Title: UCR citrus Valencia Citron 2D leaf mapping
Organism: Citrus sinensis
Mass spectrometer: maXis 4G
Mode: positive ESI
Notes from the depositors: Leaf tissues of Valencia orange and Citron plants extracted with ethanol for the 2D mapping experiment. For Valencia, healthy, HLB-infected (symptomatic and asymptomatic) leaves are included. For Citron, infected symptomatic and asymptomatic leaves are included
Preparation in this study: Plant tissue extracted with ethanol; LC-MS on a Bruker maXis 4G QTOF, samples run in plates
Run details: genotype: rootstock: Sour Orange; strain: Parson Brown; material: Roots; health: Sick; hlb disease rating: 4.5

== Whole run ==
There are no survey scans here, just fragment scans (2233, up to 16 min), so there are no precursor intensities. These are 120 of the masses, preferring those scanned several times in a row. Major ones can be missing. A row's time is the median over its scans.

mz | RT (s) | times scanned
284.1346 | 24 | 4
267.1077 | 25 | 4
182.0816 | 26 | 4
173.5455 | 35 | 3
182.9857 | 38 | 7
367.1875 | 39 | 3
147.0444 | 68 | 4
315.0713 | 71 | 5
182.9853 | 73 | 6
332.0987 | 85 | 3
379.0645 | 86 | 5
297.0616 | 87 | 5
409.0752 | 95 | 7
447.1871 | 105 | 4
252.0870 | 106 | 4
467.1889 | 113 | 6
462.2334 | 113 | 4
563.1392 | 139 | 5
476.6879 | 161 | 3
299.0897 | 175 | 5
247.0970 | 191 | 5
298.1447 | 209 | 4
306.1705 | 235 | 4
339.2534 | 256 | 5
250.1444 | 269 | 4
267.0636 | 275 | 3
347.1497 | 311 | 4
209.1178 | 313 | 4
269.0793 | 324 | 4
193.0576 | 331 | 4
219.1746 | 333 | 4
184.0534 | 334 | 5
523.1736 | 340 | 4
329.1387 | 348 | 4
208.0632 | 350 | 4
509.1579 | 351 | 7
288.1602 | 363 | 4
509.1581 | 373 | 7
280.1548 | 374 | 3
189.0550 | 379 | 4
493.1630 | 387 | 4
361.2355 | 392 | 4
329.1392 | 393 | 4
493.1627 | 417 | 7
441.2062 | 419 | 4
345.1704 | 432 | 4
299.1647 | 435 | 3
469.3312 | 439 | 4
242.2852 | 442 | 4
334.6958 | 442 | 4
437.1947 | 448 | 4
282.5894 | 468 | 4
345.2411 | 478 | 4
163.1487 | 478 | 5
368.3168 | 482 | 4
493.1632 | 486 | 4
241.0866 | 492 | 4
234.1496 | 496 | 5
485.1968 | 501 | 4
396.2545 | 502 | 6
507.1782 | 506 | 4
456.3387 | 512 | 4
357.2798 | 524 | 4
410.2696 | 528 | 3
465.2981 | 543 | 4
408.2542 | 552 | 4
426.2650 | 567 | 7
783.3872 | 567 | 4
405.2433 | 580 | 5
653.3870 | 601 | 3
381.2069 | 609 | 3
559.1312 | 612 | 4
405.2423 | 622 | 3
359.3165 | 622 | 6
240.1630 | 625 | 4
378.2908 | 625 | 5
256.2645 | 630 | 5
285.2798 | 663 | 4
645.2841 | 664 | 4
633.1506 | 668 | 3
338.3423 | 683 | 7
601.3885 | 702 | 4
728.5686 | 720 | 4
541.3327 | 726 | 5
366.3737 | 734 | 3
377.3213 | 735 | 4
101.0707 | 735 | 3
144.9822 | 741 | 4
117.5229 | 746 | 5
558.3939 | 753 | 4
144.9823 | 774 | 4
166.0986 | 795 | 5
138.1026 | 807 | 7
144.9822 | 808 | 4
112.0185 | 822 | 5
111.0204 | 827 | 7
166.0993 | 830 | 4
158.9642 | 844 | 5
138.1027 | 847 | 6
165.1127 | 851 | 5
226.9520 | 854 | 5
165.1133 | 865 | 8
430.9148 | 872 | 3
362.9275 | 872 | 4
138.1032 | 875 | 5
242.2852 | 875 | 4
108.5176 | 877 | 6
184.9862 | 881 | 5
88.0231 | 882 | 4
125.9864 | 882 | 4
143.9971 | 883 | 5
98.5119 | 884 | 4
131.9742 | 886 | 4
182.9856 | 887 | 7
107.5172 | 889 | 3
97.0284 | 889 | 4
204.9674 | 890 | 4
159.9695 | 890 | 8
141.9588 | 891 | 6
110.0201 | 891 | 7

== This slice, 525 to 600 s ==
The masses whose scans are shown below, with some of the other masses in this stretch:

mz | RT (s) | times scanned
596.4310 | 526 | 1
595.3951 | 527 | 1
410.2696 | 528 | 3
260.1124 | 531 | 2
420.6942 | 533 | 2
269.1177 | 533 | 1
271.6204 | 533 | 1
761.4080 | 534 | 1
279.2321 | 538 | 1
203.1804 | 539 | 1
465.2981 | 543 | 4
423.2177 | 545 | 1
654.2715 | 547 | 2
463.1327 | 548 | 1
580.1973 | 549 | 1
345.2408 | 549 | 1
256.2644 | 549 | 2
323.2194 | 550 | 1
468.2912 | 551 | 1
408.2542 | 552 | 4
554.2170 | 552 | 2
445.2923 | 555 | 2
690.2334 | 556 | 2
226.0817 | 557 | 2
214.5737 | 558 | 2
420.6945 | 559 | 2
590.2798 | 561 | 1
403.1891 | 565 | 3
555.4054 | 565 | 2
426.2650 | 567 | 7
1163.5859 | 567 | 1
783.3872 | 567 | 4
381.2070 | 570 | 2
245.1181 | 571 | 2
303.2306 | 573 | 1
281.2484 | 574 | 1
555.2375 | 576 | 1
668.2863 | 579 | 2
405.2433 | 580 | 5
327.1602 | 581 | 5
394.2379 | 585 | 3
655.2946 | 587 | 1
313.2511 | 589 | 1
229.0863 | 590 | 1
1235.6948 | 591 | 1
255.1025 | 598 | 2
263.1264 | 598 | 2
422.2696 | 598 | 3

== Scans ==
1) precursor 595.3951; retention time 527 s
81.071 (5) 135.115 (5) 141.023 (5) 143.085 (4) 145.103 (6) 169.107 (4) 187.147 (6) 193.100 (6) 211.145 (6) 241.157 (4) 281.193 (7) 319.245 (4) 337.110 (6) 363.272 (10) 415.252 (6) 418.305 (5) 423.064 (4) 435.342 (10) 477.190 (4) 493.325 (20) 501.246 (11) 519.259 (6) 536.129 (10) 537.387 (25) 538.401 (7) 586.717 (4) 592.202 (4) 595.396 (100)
By mass alone: 81.071 C6H9+. No confident formula. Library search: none.

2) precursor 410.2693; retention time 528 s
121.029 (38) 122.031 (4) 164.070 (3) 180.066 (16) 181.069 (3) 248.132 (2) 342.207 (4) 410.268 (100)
Best ion formula, uncertain: C26H36NO3+. (p = 0.81).
Peaks:
  410.268 = precursor
  342.207 = C21H28NO3+ (loss of C5H8)
  180.066 = C9H10NO3+
  164.070 = C9H10NO2+
  121.029 = C7H5O2+

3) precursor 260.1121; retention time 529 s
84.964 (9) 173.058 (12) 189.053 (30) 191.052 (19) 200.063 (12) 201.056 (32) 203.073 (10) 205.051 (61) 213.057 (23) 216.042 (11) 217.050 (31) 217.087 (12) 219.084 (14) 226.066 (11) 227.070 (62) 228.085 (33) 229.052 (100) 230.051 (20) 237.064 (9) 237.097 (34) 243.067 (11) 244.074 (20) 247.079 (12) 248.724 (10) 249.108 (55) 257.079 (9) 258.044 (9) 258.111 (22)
Likely calcium adduct ion: CaC11H24O2S+. (p = 0.57)

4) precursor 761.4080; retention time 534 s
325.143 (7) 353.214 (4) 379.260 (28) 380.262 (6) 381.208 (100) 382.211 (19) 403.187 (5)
Best ion formula, uncertain: C48H57O8+. (p = 0.78).
Peaks:
  381.208 = C24H29O4+
  353.214 = C23H29O3+
  325.143 = C20H21O4+

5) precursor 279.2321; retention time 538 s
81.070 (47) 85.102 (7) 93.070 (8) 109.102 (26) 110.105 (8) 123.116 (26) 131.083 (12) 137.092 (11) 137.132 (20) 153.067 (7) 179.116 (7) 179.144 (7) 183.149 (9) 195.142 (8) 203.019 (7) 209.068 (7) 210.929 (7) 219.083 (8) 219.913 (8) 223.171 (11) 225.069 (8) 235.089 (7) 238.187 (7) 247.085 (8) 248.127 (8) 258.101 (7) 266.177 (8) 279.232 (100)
Best ion formula, uncertain: C18H31O2+.

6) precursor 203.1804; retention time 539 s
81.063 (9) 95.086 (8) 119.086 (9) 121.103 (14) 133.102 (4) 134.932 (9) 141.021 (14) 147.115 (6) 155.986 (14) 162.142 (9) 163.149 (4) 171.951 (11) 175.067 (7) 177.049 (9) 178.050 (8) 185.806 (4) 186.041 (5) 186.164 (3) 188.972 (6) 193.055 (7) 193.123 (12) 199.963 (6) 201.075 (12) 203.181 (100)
Best ion formula, uncertain: C15H23+. This scan alone may not settle the call.

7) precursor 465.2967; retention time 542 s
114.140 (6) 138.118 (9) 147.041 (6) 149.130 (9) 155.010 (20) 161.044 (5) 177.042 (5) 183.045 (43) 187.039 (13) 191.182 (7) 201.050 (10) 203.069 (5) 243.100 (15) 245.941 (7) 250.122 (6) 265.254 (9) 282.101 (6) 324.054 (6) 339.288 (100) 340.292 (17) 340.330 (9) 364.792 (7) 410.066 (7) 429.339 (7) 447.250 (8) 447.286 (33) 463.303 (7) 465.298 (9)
Best ion formula, uncertain: C23H46O7P+. (p = 0.60).
Peaks:
  465.298 = precursor
  447.286 = C23H44O6P+ (loss of H2O)
  339.288 = C21H39O3+
  265.254 = C18H33O+
  243.100 = C8H20O6P+
  203.069 = C5H16O6P+
  155.010 = C3H8O5P+
Ranked candidates for C23H45O7P [M+H]+:
  0.38 CCCCCCCCC=CCCCCCCCC(=O)OCC(O)COP(=O)(O)OCC
  0.14 CCCCCCCCC=CCCCCCCCC(=O)OCC(O)COP(=O)(OC)OC
  0.48 not listed

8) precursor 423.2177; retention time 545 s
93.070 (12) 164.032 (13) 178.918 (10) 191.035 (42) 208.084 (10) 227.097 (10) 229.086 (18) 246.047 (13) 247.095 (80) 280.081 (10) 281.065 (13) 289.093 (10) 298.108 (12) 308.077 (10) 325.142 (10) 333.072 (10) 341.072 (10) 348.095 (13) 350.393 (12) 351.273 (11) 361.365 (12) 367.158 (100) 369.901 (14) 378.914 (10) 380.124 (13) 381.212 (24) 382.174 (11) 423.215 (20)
Losses from the precursor: C4H8 to 367.158. By mass alone: 93.070 C7H9+. No confident formula. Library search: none.

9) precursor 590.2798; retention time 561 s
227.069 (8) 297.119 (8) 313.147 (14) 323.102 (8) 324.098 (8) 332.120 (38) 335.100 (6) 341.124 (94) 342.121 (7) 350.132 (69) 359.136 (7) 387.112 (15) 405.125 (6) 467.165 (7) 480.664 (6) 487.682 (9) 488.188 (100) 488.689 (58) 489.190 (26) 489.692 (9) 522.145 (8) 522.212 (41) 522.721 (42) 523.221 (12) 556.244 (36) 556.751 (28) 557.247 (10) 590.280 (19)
Ranked ion formulas (unconfirmed): C27H44NO13+, score 0.12. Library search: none.

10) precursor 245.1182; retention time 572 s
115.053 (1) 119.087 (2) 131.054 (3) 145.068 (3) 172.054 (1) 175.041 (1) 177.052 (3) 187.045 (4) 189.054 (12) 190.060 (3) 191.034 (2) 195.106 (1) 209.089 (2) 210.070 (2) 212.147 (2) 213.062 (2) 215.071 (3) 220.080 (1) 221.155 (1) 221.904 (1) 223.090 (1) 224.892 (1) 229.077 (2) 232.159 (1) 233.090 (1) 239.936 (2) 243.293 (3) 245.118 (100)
Best ion formula, uncertain: C15H17O3+.

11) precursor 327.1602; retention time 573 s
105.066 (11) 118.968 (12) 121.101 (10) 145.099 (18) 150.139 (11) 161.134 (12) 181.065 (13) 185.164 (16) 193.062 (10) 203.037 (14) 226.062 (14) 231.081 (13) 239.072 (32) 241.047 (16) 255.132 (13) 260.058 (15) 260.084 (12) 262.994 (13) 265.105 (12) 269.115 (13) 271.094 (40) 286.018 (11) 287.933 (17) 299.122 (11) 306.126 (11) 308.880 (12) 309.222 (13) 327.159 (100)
Best ion formula, uncertain: C20H23O4+. This scan alone may not settle the call.

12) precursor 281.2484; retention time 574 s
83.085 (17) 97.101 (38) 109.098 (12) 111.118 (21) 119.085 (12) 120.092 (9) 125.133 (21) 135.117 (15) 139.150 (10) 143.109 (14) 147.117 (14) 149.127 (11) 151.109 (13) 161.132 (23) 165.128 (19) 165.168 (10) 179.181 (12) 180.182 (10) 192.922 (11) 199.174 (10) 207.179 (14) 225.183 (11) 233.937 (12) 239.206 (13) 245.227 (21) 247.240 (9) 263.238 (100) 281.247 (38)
Ion formula C18H33O2+; adduct and structure open. (p = 0.99).
Peaks:
  281.247 = precursor
  263.238 = C18H31O+ (loss of H2O)
  245.227 = C18H29+ (loss of 2 H2O)
  179.181 = C13H23+
  165.128 = C11H17O+
  147.117 = C11H15+
  139.150 = C10H19+
  135.117 = C10H15+
  125.133 = C9H17+
  119.085 = C9H11+
  111.118 = C8H15+
  97.101 = C7H13+
  83.085 = C6H11+

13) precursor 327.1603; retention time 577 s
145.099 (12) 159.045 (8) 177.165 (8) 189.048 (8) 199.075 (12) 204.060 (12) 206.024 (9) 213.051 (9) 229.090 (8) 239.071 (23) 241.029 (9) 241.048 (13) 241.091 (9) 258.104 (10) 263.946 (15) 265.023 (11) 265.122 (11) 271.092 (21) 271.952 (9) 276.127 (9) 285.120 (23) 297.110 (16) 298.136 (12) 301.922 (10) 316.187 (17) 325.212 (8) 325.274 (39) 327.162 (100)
Best ion formula, uncertain: C20H23O4+. This scan alone may not settle the call.

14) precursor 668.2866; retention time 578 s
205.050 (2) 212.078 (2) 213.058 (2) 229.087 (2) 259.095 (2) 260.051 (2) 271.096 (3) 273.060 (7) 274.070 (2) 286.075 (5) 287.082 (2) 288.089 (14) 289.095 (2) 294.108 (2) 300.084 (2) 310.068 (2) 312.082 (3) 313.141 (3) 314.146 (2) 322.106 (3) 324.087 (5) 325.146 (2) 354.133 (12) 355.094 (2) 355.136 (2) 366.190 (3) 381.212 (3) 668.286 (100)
Ion C39H42NO9+, likely [M+H]+ of C39H41NO9; structure open. (p = 0.84). Likely class: Quinolines and derivatives. This scan alone may not settle the call.
Peaks:
  668.286 = precursor
  355.094 = C23H15O4+
  354.133 = C20H20NO5+
  325.146 = C20H21O4+
  324.087 = C18H14NO5+
  322.106 = C19H16NO4+
  314.146 = C11H24NO9+
  288.089 = C15H14NO5+
  274.070 = C14H12NO5+
  273.060 = C11H13O8+
  271.096 = C16H15O4+
  259.095 = C15H15O4+
  229.087 = C14H13O3+
  212.078 = C6H14NO7+
  205.050 = C11H9O4+
Ranked candidates for C39H41NO9 [M+H]+:
  0.15 C=CC(C)(C)c1cc2c(O)c3c(c(C(C)(C)C=C)c2oc1=O)OC(C)(C)CC3c1c(OC)cc(O)c2c(=O)c3ccc(O)c(OC)c3[nH]c12
  0.85 not listed

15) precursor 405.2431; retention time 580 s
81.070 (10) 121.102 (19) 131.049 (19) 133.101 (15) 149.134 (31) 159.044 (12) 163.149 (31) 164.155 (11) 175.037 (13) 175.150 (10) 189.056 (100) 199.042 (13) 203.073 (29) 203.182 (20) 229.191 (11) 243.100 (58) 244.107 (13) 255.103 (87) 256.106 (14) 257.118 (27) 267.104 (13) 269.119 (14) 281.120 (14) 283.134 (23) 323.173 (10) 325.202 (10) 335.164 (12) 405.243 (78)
By mass alone: 163.149 C12H19+, 149.134 C11H17+, 121.102 C9H13+, 81.070 C6H9+. No confident formula. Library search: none.

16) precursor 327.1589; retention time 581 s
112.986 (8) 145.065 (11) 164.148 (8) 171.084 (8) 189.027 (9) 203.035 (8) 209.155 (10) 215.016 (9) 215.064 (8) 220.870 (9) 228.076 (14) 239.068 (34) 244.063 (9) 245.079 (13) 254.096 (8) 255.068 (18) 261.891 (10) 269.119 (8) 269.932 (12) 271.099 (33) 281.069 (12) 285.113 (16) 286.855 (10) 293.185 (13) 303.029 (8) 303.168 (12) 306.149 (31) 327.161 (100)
Best ion formula, uncertain: C20H23O4+.

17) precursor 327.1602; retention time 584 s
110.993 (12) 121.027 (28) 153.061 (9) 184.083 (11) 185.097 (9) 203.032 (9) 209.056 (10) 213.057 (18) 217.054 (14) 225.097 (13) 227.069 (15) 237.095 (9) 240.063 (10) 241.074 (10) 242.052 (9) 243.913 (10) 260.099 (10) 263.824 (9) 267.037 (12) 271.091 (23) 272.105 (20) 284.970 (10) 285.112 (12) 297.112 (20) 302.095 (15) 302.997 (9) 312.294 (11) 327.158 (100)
Best ion formula, uncertain: C20H23O4+.

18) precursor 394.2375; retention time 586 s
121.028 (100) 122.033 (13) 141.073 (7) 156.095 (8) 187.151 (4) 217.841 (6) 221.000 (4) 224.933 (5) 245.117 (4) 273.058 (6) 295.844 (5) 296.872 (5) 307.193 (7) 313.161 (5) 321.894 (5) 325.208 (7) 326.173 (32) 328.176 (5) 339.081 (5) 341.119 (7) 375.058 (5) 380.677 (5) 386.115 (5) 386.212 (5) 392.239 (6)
Best ion formula, uncertain: C25H32NO3+. (p = 0.58).
Peaks:
  326.173 = C20H24NO3+ (loss of C5H8)
  313.161 = C23H21O+
  245.117 = C15H17O3+
  121.028 = C7H5O2+

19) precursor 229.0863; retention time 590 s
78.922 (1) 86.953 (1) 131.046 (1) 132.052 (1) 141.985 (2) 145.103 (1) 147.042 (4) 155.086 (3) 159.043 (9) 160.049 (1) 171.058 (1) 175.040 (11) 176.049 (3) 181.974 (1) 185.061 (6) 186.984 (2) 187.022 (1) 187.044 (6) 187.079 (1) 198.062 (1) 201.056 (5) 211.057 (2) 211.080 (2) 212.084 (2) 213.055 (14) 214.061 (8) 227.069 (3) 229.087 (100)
Ion C14H13O3+, likely [M+H]+ of C14H12O3; structure open. (p = 0.92).
Peaks:
  229.087 = precursor
  213.055 = C13H9O3+ (loss of CH4)
  201.056 = C12H9O3+ (loss of C2H4)
  185.061 = C12H9O2+ (loss of C2H4O)
  175.040 = C10H7O3+ (loss of C4H6)
  159.043 = C10H7O2+ (loss of C4H6O)
  155.086 = C12H11+ (loss of C2H2O3)
  145.103 = C11H13+ (loss of C3O3)
Ranked candidates for C14H12O3 [M+H]+:
  0.18 Seselin, CC1(C)C=Cc2c(ccc3ccc(=O)oc23)O1
  0.11 Xanthyletin, CC1(C)C=Cc2cc3ccc(=O)oc3cc2O1
  0.71 not listed

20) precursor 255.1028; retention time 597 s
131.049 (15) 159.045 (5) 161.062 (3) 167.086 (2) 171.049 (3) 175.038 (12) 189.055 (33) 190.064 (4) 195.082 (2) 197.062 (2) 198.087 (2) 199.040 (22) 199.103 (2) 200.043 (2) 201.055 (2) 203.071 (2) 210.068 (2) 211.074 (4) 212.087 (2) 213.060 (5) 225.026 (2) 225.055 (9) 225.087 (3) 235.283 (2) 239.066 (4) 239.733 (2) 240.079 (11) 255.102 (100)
Ion formula C16H15O3+; adduct and structure open. (p = 1.00).
Peaks:
  255.102 = precursor
  225.055 = C14H9O3+ (loss of C2H6)
  203.071 = C12H11O3+ (loss of C4H4)
  201.055 = C12H9O3+ (loss of C4H6)
  199.040 = C12H7O3+ (loss of C4H8)
  195.082 = C14H11O+ (loss of C2H4O2)
  189.055 = C11H9O3+ (loss of C5H6)
  175.038 = C10H7O3+ (loss of C6H8)
  167.086 = C13H11+ (loss of C3H4O3)
  159.045 = C10H7O2+ (loss of C6H8O)
  131.049 = C9H7O+

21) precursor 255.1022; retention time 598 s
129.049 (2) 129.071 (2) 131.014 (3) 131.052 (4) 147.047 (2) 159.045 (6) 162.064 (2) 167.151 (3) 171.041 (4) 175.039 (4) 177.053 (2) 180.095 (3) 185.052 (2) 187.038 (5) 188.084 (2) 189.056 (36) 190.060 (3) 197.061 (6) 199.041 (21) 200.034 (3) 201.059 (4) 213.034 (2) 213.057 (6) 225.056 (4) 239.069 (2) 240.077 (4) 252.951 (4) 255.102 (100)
Ion formula C16H15O3+; adduct and structure open. (p = 1.00).
Peaks:
  255.102 = precursor
  239.069 = C15H11O3+ (loss of CH4)
  225.056 = C14H9O3+ (loss of C2H6)
  199.041 = C12H7O3+ (loss of C4H8)
  197.061 = C13H9O2+ (loss of C3H6O)
  189.056 = C11H9O3+ (loss of C5H6)
  187.038 = C11H7O3+ (loss of C5H8)
  175.039 = C10H7O3+ (loss of C6H8)
  159.045 = C10H7O2+ (loss of C6H8O)
  129.071 = C10H9+

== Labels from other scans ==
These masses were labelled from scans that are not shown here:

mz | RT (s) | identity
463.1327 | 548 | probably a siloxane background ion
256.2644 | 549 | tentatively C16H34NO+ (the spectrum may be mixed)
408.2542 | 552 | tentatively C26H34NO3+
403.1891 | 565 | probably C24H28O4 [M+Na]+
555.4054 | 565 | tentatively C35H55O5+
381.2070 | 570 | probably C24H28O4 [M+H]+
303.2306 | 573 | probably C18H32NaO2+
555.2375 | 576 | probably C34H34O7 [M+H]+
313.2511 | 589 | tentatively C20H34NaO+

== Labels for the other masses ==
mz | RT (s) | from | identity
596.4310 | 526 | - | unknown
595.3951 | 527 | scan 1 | unknown
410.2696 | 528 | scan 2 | tentatively C26H36NO3+
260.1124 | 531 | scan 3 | probably a calcium adduct ion
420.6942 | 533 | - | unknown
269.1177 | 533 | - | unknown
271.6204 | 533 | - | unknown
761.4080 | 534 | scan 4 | tentatively C48H57O8+
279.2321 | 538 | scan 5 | tentatively C18H31O2+
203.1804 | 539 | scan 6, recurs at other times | tentatively C15H23+ (perhaps background, or a peak's tail)
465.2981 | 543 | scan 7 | tentatively C23H46O7P+
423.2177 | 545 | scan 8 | unknown
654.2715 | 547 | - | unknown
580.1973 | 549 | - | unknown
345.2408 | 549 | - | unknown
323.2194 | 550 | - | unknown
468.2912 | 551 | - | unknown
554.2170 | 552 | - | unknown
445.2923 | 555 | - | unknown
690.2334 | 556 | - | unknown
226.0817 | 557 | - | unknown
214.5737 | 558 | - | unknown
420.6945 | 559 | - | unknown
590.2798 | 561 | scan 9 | unknown
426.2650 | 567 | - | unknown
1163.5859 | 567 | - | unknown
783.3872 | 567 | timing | probably [2M+Na]+ of the molecule that gives 381.2070 (C24H28O4)
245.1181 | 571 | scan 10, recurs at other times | tentatively C15H17O3+ (perhaps background, or a peak's tail)
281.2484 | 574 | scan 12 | C18H33O2+
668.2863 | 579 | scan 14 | probably C39H41NO9 [M+H]+
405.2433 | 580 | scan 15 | unknown
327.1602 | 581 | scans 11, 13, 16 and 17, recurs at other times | tentatively C20H23O4+ (perhaps background, or a peak's tail)
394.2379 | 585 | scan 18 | tentatively C25H32NO3+
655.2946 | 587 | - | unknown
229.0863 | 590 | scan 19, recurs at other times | probably C14H12O3 [M+H]+ (perhaps background, or a peak's tail)
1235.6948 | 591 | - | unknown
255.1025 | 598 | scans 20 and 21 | C16H15O3+
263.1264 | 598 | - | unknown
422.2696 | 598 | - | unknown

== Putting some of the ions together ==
- At 570 s, 2 masses probably come from one molecule, C24H28O4: 381.2070 [M+H]+ and 783.3872 [2M+Na]+.